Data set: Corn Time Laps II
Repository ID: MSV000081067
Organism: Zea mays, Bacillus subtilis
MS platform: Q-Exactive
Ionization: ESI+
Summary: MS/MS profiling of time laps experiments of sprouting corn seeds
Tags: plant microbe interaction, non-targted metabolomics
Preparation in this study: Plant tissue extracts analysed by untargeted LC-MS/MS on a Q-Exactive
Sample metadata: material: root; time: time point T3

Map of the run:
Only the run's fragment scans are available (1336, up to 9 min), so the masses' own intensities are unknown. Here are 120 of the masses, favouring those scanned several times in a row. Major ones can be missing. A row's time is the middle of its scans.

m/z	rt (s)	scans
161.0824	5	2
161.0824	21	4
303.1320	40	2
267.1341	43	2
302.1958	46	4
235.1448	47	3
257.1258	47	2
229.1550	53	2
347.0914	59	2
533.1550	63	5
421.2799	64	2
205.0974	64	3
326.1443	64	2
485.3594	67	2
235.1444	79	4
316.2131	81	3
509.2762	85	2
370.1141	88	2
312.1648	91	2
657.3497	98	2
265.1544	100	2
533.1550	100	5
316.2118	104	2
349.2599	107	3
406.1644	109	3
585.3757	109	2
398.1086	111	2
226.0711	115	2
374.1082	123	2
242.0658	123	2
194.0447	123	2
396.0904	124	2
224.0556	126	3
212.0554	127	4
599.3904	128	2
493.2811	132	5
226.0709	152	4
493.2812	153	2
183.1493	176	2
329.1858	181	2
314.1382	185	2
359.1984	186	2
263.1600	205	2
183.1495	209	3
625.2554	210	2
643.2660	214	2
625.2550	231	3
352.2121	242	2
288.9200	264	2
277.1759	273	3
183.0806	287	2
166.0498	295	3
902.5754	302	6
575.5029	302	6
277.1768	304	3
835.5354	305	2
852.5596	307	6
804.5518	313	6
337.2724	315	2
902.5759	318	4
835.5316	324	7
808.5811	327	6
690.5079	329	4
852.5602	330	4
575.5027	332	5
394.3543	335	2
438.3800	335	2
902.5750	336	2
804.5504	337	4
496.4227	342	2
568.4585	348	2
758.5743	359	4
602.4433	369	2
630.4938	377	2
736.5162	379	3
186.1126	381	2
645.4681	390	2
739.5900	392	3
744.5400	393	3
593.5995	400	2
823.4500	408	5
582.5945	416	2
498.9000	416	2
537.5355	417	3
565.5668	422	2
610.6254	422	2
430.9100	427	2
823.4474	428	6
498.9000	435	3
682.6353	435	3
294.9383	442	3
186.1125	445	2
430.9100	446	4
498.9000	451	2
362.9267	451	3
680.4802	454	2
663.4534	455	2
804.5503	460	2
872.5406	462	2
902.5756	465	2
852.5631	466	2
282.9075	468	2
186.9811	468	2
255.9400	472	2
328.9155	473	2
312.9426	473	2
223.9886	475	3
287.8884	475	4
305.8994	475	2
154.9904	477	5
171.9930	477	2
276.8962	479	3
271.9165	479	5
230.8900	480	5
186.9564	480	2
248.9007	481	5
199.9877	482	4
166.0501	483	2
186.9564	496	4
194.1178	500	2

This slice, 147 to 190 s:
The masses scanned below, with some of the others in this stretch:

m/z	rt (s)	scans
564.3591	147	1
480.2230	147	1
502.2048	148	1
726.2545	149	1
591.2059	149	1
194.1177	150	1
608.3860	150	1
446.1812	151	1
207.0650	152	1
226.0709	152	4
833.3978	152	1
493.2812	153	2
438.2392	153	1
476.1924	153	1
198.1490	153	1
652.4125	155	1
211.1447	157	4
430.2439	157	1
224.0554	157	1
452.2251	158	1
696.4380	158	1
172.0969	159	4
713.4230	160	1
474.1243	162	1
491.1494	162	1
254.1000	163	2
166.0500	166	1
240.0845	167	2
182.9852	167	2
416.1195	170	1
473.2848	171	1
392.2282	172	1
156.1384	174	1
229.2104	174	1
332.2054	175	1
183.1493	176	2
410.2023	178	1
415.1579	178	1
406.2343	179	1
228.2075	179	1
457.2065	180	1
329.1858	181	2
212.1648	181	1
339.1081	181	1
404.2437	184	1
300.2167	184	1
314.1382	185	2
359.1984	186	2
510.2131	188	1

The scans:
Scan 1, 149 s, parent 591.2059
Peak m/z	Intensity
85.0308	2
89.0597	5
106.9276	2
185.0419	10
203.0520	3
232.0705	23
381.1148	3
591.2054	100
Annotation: Best ion formula, uncertain: C27H36NaO13+. This scan alone may not settle the call.
Assigned peaks:
- 89.0597 C4H9O2+
- 185.0419 C6H10NaO5+
- 203.0520 C6H12NaO6+
- 232.0705 C11H13NaO4+•
- 381.1148 C16H22NaO9+
- 591.2054 C27H36NaO13+ precursor
Candidates for C27H36O13 [M+Na]+, with the chance of each:
- Citrusin B, COc1cc(C(O)C(CO)Oc2c(OC)cc(C=CCO)cc2OC)ccc1OC1OC(CO)C(O)C(O)C1O 0.11
- COc1cc(C(O)C(COC2OC(CO)C(O)C(O)C2O)Oc2c(OC)cc(CC=CO)cc2OC)ccc1O 0.06
- COc1cc(C(O)C(COC2OC(CO)C(O)C(O)C2O)Oc2c(OC)cc(C=CCO)cc2OC)ccc1O 0.05
- not listed 0.78

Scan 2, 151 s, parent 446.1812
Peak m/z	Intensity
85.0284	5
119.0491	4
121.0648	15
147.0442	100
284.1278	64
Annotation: The ion is C23H28NO8+. Class: Organooxygen compounds.
Assigned peaks:
- 85.0284 C4H5O2+
- 119.0491 C8H7O+
- 121.0648 C8H9O+
- 147.0442 C9H7O2+
- 284.1278 C17H18NO3+

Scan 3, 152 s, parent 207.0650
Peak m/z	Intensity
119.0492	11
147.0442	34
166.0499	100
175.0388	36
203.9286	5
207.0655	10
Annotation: [M+H-H2O]+ of C11H12O5, probably Sinapic acid, COc1cc(C=CC(=O)O)cc(OC)c1O. Much of the strong signal is not assigned to this ion.

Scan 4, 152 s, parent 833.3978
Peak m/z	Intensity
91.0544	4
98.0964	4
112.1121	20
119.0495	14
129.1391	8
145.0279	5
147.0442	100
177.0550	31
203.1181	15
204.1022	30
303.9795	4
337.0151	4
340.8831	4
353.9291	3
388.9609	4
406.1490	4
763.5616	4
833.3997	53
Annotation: Small ions: 129.1391 C7H17N2+, 112.1121 C7H14N+.

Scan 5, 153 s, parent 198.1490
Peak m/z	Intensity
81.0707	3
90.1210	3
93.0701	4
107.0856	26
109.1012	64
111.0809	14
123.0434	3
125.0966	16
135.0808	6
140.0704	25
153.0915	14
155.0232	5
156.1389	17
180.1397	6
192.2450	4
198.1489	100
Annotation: The ion is C11H20NO2+.
Assigned peaks:
- 81.0707 C6H9+
- 93.0701 C7H9+
- 107.0856 C8H11+
- 109.1012 C8H13+
- 111.0809 C7H11O+
- 125.0966 C8H13O+
- 135.0808 C9H11O+
- 140.0704 C7H10NO2+
- 153.0915 C9H13O2+
- 156.1389 C9H18NO+
- 198.1489 C11H20NO2+ precursor

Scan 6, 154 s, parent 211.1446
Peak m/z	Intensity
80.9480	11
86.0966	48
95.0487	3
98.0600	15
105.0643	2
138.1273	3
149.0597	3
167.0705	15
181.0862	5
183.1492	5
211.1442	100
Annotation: [M+H]+ of C11H18N2O2; a weak lead is Cyclo(proline-leucine), CC(C)CC1NC(=O)C2CCCN2C1=O or something close to it. Class: Carboxylic acids and derivatives.
Assigned peaks:
- 86.0966 C5H12N+
- 95.0487 C6H7O+
- 98.0600 C5H8NO+
- 138.1273 C9H16N+
- 183.1492 C10H19N2O+
- 211.1442 C11H19N2O2+ precursor
Candidates for C11H18N2O2 [M+H]+, with the chance of each:
- Cyclo(proline-leucine), CC(C)CC1NC(=O)C2CCCN2C1=O 0.37
- not listed 0.63

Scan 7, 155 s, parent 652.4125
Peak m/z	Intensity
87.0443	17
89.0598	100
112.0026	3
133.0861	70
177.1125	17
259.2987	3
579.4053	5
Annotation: [M+NH4]+ of C28H58O15, probably HO-PEG14-OH, OCCOCCOCCOCCOCCOCCOCCOCCOCCOCCOCCOCCOCCOCCO. Class: Organooxygen compounds.
Assigned peaks:
- 87.0443 C4H7O2+
- 89.0598 C4H9O2+ (*CCOCCO)
- 133.0861 C6H13O3+ (*CCOCCOCCO)
- 177.1125 C8H17O4+ (*CCOCCOCCOCCO)
Candidates for C28H58O15 [M+NH4]+, with the chance of each:
- HO-PEG14-OH, OCCOCCOCCOCCOCCOCCOCCOCCOCCOCCOCCOCCOCCOCCO 0.85
- not listed 0.15

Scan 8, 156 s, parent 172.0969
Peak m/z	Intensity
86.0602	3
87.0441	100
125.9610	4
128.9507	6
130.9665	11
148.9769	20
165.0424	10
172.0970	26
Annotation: Best ion formula, uncertain: C8H14NO3+. Possibly formed in the source.
Assigned peaks:
- 87.0441 C4H7O2+
- 172.0970 C8H14NO3+ precursor

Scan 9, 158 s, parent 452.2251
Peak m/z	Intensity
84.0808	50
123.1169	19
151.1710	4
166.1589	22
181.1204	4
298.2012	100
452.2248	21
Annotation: [M+Na]+ of C21H35NO8; best candidate, uncertain: COC(=O)CCC(=O)OCCN1C(C)(C)CC(OC(=O)CCC(=O)OC)CC1(C)C.
Assigned peaks:
- 84.0808 C5H10N+
- 123.1169 C9H15+
- 166.1589 C11H20N+
- 181.1204 C9H18NaO2+
- 298.2012 C16H28NO4+
- 452.2248 C21H35NNaO8+ precursor
Candidates for C21H35NO8 [M+Na]+, with the chance of each:
- COC(=O)CCC(=O)OCCN1C(C)(C)CC(OC(=O)CCC(=O)OC)CC1(C)C 0.52
- not listed 0.48

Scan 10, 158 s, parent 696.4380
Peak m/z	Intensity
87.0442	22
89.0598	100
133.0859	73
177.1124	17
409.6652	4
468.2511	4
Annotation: [M+NH4]+ of C30H62O16, probably HO-PEG15-OH, OCCOCCOCCOCCOCCOCCOCCOCCOCCOCCOCCOCCOCCOCCOCCO. Class: Organooxygen compounds.
Assigned peaks:
- 87.0442 C4H7O2+
- 89.0598 C4H9O2+ (*CCOCCO)
- 133.0859 C6H13O3+ (*CCOCCOCCO)
- 177.1124 C8H17O4+ (*CCOCCOCCOCCO)
Candidates for C30H62O16 [M+NH4]+, with the chance of each:
- HO-PEG15-OH, OCCOCCOCCOCCOCCOCCOCCOCCOCCOCCOCCOCCOCCOCCOCCO 0.89
- not listed 0.11

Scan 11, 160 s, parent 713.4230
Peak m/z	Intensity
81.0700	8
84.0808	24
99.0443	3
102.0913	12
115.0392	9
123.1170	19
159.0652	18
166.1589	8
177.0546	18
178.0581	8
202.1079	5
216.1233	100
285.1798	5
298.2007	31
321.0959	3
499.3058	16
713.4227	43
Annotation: Best ion formula, uncertain: C36H61N2O12+.
Assigned peaks:
- 81.0700 C6H9+
- 84.0808 C5H10N+
- 102.0913 C5H12NO+
- 115.0392 C5H7O3+
- 123.1170 C9H15+
- 159.0652 C7H11O4+
- 166.1589 C11H20N+
- 177.0546 C10H9O3+
- 202.1079 C9H16NO4+
- 216.1233 C10H18NO4+
- 298.2007 C16H28NO4+
- 713.4227 C36H61N2O12+ precursor

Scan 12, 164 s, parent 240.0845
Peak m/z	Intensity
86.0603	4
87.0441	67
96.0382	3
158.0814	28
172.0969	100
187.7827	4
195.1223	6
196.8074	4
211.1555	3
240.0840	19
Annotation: Small ions: 172.0969 C8H14NO3+, 158.0814 C7H12NO3+, 87.0441 C4H7O2+. Formula candidates: C9H15NNaO5+ 0.19.

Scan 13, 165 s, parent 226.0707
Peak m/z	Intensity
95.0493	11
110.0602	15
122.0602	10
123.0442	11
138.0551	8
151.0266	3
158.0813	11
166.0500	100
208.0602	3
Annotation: [M+H]+ of C10H11NO5; best candidate, uncertain: HDMBOA, COc1ccc2c(c1)OC(O)C(=O)N2OC.
Assigned peaks:
- 95.0493 C6H7O+
- 110.0602 C6H8NO+
- 122.0602 C7H8NO+
- 123.0442 C7H7O2+
- 138.0551 C7H8NO2+
- 166.0500 C8H8NO3+
Candidates for C10H11NO5 [M+H]+, with the chance of each:
- HDMBOA, COc1ccc2c(c1)OC(O)C(=O)N2OC 0.65
- COC(=O)C(=O)Nc1cc(OC)ccc1O (in silico) 0.03
- not listed 0.32

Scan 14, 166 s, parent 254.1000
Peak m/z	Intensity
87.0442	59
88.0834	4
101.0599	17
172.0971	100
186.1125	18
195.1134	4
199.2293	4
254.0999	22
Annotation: [M+Na]+ of C10H17NO5; best candidate, uncertain: 2-[acetyl(2-acetyloxyethyl)amino]ethyl acetate, CC(=O)OCCN(CCOC(C)=O)C(C)=O. Class: Carboxylic acids and derivatives.
Assigned peaks:
- 87.0442 C4H7O2+
- 101.0599 C5H9O2+
- 172.0971 C8H14NO3+
- 186.1125 C9H16NO3+
- 254.0999 C10H17NNaO5+ precursor
Candidates for C10H17NO5 [M+Na]+, with the chance of each:
- 2-[acetyl(2-acetyloxyethyl)amino]ethyl acetate, CC(=O)OCCN(CCOC(C)=O)C(C)=O 0.64
- not listed 0.36

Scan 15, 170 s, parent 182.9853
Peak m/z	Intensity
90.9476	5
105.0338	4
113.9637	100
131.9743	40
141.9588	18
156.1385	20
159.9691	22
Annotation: Likely inorganic or metal-containing ion.

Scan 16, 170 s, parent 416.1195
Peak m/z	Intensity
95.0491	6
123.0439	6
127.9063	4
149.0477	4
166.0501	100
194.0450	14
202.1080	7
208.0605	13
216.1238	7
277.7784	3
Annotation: Ion C17H22NO11+, likely [M+H]+ of C17H21NO11; structure open.
Assigned peaks:
- 95.0491 C6H7O+
- 123.0439 C7H7O2+
- 166.0501 C8H8NO3+
- 194.0450 C9H8NO4+
- 202.1080 C9H16NO4+
- 208.0605 C10H10NO4+
- 216.1238 C10H18NO4+

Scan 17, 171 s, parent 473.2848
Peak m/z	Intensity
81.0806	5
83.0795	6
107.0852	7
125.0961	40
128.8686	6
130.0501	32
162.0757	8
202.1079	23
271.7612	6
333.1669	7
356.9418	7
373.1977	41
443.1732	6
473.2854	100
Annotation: Small ions: 130.0501 C5H8NO3+, 125.0961 C8H13O+, 107.0852 C8H11+.

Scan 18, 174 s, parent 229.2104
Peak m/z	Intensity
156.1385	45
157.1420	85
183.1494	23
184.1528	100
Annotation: Best ion formula, uncertain: C12H26N3O+. The selected precursor is its M+1 isotope peak.

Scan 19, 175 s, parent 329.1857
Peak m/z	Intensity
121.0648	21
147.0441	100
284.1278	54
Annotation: The ion is C19H25N2O3+.
Assigned peaks:
- 121.0648 C8H9O+
- 147.0441 C9H7O2+
- 284.1278 C17H18NO3+

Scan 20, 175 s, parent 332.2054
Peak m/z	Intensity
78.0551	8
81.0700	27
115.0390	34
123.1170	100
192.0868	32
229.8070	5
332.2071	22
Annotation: Best ion formula, uncertain: C16H30NO6+.
Assigned peaks:
- 78.0551 C2H8NO2+
- 81.0700 C6H9+
- 115.0390 C5H7O3+
- 123.1170 C9H15+
- 192.0868 C7H14NO5+
- 332.2071 C16H30NO6+ precursor

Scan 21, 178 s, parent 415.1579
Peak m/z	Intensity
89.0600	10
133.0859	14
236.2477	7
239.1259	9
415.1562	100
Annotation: Ion C17H28NaO10+, likely [M+Na]+ of C17H28O10; structure open. This ion alone may not settle the call.
Assigned peaks:
- 89.0600 C4H9O2+
- 133.0859 C6H13O3+
- 239.1259 C11H20NaO4+
- 415.1562 C17H28NaO10+ precursor

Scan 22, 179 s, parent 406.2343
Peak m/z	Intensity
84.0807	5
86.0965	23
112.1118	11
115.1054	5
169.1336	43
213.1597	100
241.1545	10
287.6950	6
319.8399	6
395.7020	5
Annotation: Ion C21H32N3O5+, likely [M+H]+ of C21H31N3O5; structure open. This scan alone may not settle the call.
Assigned peaks:
- 84.0807 C5H10N+
- 86.0965 C5H12N+
- 112.1118 C7H14N+
- 169.1336 C9H17N2O+
- 213.1597 C11H21N2O2+
- 241.1545 C12H21N2O3+

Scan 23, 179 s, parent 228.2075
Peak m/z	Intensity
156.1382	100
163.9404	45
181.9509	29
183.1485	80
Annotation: Best ion formula, uncertain: C12H26N3O+.
Assigned peaks:
- 156.1382 C9H18NO+
- 183.1485 C10H19N2O+

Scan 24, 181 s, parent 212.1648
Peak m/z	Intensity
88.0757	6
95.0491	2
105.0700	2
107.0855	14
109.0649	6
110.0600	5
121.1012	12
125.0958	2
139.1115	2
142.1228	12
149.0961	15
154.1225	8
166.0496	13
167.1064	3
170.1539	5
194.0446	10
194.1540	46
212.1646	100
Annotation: The ion is C12H22NO2+.
Assigned peaks:
- 88.0757 C4H10NO+
- 107.0855 C8H11+
- 109.0649 C7H9O+
- 110.0600 C6H8NO+
- 121.1012 C9H13+
- 125.0958 C8H13O+
- 139.1115 C9H15O+
- 142.1228 C8H16NO+
- 149.0961 C10H13O+
- 154.1225 C9H16NO+
- 167.1064 C10H15O2+
- 170.1539 C10H20NO+
- 194.1540 C12H20NO+
- 212.1646 C12H22NO2+ precursor

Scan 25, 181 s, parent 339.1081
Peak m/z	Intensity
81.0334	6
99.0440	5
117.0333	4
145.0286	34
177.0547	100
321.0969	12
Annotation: The ion is C16H19O8+. Class: Cinnamic acids and derivatives.
Assigned peaks:
- 81.0334 C5H5O+
- 99.0440 C5H7O2+
- 145.0286 C9H5O2+
- 177.0547 C10H9O3+
- 321.0969 C16H17O7+

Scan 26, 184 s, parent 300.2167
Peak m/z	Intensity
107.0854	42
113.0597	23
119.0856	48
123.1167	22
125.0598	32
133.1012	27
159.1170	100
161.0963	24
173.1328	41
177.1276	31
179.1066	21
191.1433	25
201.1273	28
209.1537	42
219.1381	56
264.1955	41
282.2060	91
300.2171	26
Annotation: Best ion formula, uncertain: C16H30NO4+.
Assigned peaks:
- 107.0854 C8H11+
- 113.0597 C6H9O2+
- 119.0856 C9H11+
- 123.1167 C9H15+
- 125.0598 C7H9O2+
- 133.1012 C10H13+
- 159.1170 C12H15+
- 161.0963 C11H13O+
- 173.1328 C13H17+
- 191.1433 C13H19O+
- 201.1273 C14H17O+
- 209.1537 C13H21O2+
- 219.1381 C14H19O2+
- 264.1955 C16H26NO2+
- 282.2060 C16H28NO3+
- 300.2171 C16H30NO4+ precursor

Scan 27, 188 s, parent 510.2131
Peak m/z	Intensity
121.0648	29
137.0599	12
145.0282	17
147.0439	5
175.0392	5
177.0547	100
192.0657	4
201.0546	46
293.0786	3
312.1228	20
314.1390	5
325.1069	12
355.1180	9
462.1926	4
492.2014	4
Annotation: The ion is C28H32NO8+. Class: Lignan glycosides.
Assigned peaks:
- 121.0648 C8H9O+
- 137.0599 C8H9O2+
- 145.0282 C9H5O2+
- 147.0439 C9H7O2+
- 175.0392 C10H7O3+
- 177.0547 C10H9O3+
- 192.0657 C10H10NO3+
- 201.0546 C12H9O3+
- 312.1228 C18H18NO4+
- 314.1390 C18H20NO4+
- 325.1069 C19H17O5+
- 355.1180 C20H19O6+
- 462.1926 C27H28NO6+
- 492.2014 C28H30NO7+

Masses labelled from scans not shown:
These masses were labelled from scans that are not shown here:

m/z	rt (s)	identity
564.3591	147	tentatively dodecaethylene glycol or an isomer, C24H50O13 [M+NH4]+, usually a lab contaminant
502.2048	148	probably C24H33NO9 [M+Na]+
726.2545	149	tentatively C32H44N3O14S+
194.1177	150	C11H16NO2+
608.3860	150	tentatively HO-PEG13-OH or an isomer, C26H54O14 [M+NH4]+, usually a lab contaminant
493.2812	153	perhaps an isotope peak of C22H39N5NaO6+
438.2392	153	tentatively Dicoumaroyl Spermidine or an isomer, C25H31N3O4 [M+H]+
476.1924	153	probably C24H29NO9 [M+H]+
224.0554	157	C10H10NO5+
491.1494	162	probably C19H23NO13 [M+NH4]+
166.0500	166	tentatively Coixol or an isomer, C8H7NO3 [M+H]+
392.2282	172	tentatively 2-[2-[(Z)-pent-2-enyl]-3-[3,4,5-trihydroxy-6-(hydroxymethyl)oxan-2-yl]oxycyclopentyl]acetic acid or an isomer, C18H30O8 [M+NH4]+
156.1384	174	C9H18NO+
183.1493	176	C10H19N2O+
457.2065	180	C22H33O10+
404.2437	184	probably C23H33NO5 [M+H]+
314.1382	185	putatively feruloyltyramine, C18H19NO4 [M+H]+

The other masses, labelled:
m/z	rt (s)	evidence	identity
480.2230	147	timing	probably [M+H]+ of the molecule that gives 502.2048 (C24H33NO9)
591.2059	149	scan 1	tentatively C27H36NaO13+
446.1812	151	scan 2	C23H28NO8+
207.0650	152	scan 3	likely Sinapic acid, C11H12O5 [M+H-H2O]+ (the spectrum may be mixed)
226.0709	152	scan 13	tentatively HDMBOA, C10H11NO5 [M+H]+
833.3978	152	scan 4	unlabelled
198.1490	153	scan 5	C11H20NO2+
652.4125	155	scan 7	likely HO-PEG14-OH, C28H58O15 [M+NH4]+, usually a lab contaminant
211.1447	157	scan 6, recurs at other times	tentatively Cyclo(proline-leucine) or an isomer, C11H18N2O2 [M+H]+ (perhaps background, or a peak's tail)
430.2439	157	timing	probably [M+H]+ of the molecule that gives 452.2251 (C21H35NO8), usually a lab contaminant
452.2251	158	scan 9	tentatively COC(=O)CCC(=O)OCCN1C(C)(C)CC(OC(=O)CCC(=O)OC)CC1(C)C, C21H35NO8 [M+Na]+, usually a lab contaminant
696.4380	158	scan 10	likely HO-PEG15-OH, C30H62O16 [M+NH4]+, usually a lab contaminant
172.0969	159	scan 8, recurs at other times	tentatively C8H14NO3+ (perhaps background, or a peak's tail)
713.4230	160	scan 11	tentatively C36H61N2O12+
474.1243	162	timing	probably [M+H]+ of the molecule that gives 491.1494 (C19H23NO13)
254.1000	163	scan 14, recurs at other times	tentatively 2-[acetyl(2-acetyloxyethyl)amino]ethyl acetate, C10H17NO5 [M+Na]+, usually a lab contaminant (perhaps background, or a peak's tail)
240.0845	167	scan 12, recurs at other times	unlabelled (perhaps background, or a peak's tail)
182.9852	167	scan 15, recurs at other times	probably an inorganic or metal-containing ion (perhaps background, or a peak's tail)
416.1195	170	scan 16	probably C17H21NO11 [M+H]+
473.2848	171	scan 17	unlabelled
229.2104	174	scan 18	perhaps an isotope peak of C12H26N3O+
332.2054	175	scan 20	tentatively C16H30NO6+
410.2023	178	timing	probably [M+NH4]+ of the molecule that gives 415.1579 (C17H28O10)
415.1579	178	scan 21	probably C17H28O10 [M+Na]+
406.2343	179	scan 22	probably C21H31N3O5 [M+H]+
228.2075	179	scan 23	tentatively C12H26N3O+
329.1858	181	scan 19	C19H25N2O3+
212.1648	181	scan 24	C12H22NO2+
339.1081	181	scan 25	C16H19O8+
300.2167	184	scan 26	tentatively C16H30NO4+
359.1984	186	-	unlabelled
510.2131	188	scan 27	C28H32NO8+

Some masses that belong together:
- At 148 s, 2 masses probably come from one molecule, C24H33NO9: 502.2048 [M+Na]+ and 480.2230 [M+H]+.
- At 158 s, 2 masses probably come from one molecule, tentatively COC(=O)CCC(=O)OCCN1C(C)(C)CC(OC(=O)CCC(=O)OC)CC1(C)C (C21H35NO8), usually a lab contaminant: 452.2251 [M+Na]+ and 430.2439 [M+H]+.
- At 162 s, 2 masses probably come from one molecule, C19H23NO13: 491.1494 [M+NH4]+ and 474.1243 [M+H]+.
- At 178 s, 2 masses probably come from one molecule, C17H28O10: 415.1579 [M+Na]+ and 410.2023 [M+NH4]+.